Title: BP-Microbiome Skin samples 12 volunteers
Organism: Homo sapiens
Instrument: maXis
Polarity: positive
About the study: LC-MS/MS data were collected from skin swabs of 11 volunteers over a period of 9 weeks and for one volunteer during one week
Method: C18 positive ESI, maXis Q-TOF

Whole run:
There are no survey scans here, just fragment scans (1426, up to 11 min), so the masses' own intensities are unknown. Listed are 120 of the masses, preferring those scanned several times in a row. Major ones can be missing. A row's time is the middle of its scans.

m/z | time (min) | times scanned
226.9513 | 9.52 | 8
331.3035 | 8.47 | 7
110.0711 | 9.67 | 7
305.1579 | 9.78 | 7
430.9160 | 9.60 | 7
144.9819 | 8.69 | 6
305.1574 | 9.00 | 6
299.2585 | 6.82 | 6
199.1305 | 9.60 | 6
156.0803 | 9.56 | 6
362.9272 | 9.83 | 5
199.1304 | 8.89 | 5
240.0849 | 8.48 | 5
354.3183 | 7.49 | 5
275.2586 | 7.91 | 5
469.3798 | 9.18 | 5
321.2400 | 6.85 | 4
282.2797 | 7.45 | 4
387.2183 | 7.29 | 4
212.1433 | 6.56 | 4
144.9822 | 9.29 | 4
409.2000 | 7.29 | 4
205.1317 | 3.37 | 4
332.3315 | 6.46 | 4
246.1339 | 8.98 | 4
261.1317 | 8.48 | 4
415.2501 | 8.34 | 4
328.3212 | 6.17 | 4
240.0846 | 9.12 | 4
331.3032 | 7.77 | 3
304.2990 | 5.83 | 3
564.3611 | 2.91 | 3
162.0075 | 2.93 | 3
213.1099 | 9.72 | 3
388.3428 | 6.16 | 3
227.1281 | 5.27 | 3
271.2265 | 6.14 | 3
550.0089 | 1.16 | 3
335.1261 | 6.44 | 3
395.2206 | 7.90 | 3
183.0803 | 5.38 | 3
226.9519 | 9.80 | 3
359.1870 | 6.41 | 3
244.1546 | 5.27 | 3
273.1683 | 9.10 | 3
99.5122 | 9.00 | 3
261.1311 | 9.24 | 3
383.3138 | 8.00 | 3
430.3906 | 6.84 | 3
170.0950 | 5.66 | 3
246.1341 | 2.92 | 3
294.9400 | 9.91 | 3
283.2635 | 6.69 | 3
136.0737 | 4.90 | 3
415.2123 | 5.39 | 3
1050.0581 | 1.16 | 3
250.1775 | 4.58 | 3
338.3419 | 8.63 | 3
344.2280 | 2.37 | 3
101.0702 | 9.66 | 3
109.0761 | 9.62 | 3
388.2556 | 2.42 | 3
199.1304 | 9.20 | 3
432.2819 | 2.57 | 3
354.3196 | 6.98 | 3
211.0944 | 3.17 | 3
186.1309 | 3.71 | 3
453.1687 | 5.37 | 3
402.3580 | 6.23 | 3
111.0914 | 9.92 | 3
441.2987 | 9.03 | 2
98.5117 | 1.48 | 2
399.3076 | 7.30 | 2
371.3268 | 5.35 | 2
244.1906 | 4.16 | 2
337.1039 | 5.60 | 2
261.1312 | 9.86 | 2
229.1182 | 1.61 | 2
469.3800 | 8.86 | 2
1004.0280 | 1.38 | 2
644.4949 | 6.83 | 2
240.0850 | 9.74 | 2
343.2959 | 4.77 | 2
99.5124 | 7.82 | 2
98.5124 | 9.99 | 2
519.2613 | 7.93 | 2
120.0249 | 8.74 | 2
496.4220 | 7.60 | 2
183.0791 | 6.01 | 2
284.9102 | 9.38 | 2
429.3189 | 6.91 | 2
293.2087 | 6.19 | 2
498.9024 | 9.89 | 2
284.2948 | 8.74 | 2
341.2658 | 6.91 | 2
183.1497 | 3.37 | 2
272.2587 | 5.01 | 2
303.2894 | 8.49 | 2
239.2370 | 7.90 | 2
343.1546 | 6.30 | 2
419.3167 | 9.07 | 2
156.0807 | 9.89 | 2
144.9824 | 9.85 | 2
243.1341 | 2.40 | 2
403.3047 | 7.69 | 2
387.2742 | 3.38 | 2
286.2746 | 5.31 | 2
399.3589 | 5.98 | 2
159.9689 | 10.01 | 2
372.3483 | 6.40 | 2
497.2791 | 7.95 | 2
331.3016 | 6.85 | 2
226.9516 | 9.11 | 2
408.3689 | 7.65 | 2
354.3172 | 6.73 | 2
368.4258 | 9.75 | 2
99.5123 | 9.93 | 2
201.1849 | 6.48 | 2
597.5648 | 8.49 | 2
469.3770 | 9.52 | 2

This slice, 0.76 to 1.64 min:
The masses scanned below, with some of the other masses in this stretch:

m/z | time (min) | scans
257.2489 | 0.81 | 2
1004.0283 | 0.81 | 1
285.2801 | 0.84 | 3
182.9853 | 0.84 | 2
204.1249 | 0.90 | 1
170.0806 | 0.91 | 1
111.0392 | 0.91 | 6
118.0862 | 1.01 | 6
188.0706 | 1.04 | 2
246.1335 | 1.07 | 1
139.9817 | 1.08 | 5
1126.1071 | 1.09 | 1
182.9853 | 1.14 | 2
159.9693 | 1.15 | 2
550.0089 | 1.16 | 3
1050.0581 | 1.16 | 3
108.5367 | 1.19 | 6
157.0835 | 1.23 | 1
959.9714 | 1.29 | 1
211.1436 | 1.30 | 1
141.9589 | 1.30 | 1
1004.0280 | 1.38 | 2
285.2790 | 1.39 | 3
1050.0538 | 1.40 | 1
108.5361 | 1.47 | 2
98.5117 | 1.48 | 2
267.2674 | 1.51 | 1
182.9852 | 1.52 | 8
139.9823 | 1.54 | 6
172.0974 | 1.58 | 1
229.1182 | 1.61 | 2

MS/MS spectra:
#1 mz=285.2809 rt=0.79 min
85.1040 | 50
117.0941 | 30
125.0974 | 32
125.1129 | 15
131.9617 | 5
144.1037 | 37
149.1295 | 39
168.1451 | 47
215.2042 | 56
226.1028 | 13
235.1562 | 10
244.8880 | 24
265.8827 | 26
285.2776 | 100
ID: Best ion formula, uncertain: C18H37O2+. A better scan would help confirm this. Some main peaks are unassigned, so the spectrum may be mixed.

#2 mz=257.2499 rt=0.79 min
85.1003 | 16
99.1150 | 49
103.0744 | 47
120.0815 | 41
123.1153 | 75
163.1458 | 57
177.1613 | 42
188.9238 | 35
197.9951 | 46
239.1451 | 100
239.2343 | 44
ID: No confident formula. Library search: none.

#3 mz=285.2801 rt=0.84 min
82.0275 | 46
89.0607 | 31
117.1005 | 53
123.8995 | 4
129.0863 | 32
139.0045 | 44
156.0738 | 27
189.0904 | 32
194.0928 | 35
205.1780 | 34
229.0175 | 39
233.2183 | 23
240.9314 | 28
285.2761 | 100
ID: Best ion formula, uncertain: C18H37O2+. A better scan would help confirm this. Some main peaks are unassigned, so the spectrum may be mixed.

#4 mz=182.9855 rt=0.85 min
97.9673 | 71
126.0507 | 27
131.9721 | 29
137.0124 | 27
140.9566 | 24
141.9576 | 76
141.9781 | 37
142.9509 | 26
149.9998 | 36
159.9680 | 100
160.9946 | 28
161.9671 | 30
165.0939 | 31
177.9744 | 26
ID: Reads as inorganic or metal-containing ion. A better scan would help confirm this. Estimated probability 0.78.

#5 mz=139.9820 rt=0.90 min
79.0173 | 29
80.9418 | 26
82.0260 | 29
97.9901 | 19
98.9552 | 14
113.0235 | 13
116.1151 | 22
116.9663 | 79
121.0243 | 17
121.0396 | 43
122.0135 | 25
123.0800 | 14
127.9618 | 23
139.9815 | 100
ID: Reads as inorganic or metal-containing ion. A better scan would help confirm this. Estimated probability 0.74.

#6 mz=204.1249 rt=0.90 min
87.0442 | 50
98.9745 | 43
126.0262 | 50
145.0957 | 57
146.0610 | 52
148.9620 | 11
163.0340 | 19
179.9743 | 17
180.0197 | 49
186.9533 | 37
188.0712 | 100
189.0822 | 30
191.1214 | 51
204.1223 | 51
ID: Small ions: 87.0442 C4H7O2+. No confident formula. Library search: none.

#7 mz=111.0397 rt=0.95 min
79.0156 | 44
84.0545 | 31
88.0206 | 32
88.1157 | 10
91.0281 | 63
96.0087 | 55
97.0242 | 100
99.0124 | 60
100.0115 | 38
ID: No confident formula. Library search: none.

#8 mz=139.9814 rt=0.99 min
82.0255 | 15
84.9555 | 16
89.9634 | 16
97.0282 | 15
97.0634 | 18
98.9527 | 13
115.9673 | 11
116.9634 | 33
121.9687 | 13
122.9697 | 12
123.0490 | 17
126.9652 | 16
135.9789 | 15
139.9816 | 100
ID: Reads as inorganic or metal-containing ion. A better scan would help confirm this. Estimated probability 0.75.

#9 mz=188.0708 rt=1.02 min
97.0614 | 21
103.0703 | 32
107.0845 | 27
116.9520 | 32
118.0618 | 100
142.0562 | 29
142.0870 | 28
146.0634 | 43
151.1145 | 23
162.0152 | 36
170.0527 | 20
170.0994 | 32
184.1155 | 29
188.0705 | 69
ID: The ion is C11H10NO2+. A better scan would help confirm this. Some main peaks are unassigned, so the spectrum may be mixed.

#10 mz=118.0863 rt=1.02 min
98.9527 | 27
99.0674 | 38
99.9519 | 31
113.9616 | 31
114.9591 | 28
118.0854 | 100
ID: Best ion formula, uncertain: C5H12NO2+.

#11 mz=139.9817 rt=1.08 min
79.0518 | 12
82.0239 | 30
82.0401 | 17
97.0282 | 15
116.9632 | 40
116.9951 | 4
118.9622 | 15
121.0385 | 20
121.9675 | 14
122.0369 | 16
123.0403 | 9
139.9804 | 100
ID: Reads as inorganic or metal-containing ion. A better scan would help confirm this. Estimated probability 0.76.

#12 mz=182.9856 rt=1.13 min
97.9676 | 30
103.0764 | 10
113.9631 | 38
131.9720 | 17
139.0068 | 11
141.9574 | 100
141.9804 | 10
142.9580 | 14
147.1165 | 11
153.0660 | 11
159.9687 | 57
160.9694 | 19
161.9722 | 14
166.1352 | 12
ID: Reads as inorganic or metal-containing ion. Estimated probability 0.80.

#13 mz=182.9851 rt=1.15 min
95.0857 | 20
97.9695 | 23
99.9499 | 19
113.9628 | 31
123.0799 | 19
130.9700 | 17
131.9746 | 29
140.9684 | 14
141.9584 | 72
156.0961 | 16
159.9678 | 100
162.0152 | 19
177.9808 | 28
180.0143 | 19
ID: Reads as inorganic or metal-containing ion. A better scan would help confirm this. Estimated probability 0.78.

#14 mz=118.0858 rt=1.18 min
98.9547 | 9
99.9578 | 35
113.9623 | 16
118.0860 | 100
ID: Best ion formula, uncertain: C5H12NO2+. A better scan would help confirm this.

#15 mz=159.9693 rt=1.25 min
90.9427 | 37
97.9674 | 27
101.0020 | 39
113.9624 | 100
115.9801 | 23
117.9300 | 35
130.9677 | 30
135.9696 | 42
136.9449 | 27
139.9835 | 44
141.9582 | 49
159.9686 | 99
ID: Precursor loses H2O to 141.9582, CO2 to 115.9801. Best ion formula, uncertain: C4H2NO4S+. A better scan would help confirm this.

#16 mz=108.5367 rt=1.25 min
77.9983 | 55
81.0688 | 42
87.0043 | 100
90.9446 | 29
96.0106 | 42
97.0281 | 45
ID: Reads as inorganic or metal-containing ion. A better scan would help confirm this. Estimated probability 0.66.

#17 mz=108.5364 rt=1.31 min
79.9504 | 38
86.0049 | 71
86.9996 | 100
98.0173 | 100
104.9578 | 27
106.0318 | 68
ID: Reads as inorganic or metal-containing ion. A better scan would help confirm this. Estimated probability 0.75.

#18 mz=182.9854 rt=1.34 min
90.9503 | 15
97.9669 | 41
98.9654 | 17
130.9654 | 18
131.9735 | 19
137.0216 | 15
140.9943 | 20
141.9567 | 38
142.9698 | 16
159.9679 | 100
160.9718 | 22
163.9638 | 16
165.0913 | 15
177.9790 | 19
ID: Reads as inorganic or metal-containing ion. A better scan would help confirm this. Estimated probability 0.78.

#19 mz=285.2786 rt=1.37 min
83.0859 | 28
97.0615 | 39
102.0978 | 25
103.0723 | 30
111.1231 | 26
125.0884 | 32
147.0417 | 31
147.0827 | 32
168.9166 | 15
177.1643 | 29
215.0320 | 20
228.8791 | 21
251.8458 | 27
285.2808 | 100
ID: Best ion formula, uncertain: C18H37O2+. A better scan would help confirm this. Some main peaks are unassigned, so the spectrum may be mixed.

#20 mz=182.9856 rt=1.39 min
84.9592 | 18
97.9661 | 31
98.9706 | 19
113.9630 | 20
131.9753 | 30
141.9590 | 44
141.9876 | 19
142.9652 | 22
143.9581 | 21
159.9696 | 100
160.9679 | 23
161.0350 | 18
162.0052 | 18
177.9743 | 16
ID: Reads as inorganic or metal-containing ion. Estimated probability 0.80.

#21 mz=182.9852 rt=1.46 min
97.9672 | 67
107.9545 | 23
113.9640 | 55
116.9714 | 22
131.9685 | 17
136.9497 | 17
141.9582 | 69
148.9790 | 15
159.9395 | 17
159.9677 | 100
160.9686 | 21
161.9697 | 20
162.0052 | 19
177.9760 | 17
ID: Reads as inorganic or metal-containing ion. Estimated probability 0.80.

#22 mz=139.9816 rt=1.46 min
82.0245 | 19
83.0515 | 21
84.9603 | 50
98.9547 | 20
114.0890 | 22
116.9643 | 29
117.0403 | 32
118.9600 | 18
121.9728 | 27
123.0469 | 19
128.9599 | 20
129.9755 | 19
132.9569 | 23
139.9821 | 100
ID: Reads as inorganic or metal-containing ion. A better scan would help confirm this. Estimated probability 0.76.

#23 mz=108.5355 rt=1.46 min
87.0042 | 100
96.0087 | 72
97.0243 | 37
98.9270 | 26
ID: Reads as inorganic or metal-containing ion. A better scan would help confirm this. Estimated probability 0.77.

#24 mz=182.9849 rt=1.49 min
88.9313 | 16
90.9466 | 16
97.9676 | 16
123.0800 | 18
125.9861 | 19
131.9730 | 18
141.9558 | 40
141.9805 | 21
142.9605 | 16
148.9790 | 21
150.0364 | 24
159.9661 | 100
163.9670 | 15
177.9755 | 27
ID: Reads as inorganic or metal-containing ion. A better scan would help confirm this. Estimated probability 0.78.

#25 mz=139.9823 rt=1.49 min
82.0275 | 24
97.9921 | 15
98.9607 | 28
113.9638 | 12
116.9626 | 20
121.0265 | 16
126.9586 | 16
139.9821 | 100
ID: Reads as inorganic or metal-containing ion. A better scan would help confirm this. Estimated probability 0.77.

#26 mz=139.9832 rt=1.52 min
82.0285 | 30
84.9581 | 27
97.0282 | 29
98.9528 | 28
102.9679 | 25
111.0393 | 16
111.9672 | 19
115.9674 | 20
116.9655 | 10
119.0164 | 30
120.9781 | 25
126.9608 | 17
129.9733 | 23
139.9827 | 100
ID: Reads as inorganic or metal-containing ion. A better scan would help confirm this. Estimated probability 0.62.

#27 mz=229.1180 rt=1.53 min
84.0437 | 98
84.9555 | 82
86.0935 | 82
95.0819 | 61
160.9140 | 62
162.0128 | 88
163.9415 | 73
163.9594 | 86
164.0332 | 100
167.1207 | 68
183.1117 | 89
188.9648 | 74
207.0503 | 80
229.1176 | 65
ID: Precursor loses CH2O2 to 183.1117. The ion is C10H17N2O4+. A better scan would help confirm this. Some main peaks are unassigned, so the spectrum may be mixed.

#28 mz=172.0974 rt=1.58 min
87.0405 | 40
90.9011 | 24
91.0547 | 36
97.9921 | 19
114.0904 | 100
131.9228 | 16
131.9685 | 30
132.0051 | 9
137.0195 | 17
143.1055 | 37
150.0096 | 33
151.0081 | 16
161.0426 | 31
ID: Best ion formula, uncertain: C8H14NO3+. A better scan would help confirm this. Some main peaks are unassigned, so the spectrum may be mixed.

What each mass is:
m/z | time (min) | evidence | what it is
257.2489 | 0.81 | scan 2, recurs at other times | not assigned (perhaps background, or a peak's tail)
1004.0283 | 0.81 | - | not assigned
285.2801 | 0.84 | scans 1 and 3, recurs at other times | tentatively C18H37O2+ (the spectrum may be mixed) (perhaps background, or a peak's tail)
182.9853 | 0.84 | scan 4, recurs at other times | probably an inorganic or metal-containing ion (perhaps background, or a peak's tail)
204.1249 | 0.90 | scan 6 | not assigned
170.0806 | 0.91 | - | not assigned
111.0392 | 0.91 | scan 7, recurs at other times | not assigned (perhaps background, or a peak's tail)
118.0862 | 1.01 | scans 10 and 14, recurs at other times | tentatively C5H12NO2+ (perhaps background, or a peak's tail)
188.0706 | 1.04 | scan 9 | probably C11H10NO2+ (the spectrum may be mixed)
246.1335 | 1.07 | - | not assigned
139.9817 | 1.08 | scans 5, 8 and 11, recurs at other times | probably an inorganic or metal-containing ion (perhaps background, or a peak's tail)
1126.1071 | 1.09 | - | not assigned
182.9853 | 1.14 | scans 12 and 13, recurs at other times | probably an inorganic or metal-containing ion (perhaps background, or a peak's tail)
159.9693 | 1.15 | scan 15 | tentatively C4H2NO4S+
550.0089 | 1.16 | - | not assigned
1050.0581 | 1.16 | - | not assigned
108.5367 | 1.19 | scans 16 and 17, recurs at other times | probably an inorganic or metal-containing ion (perhaps background, or a peak's tail)
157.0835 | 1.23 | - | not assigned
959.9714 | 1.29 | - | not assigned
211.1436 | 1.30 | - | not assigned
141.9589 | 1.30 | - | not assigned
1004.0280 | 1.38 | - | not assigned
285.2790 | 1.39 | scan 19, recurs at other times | tentatively C18H37O2+ (the spectrum may be mixed) (perhaps background, or a peak's tail)
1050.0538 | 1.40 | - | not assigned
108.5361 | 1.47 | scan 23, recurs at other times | probably an inorganic or metal-containing ion (perhaps background, or a peak's tail)
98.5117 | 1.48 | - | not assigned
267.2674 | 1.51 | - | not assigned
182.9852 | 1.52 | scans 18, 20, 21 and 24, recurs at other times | probably an inorganic or metal-containing ion (perhaps background, or a peak's tail)
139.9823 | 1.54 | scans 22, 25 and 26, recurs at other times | probably an inorganic or metal-containing ion (perhaps background, or a peak's tail)
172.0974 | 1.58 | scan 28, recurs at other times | tentatively C8H14NO3+ (the spectrum may be mixed) (perhaps background, or a peak's tail)
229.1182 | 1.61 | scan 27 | probably C10H17N2O4+ (the spectrum may be mixed)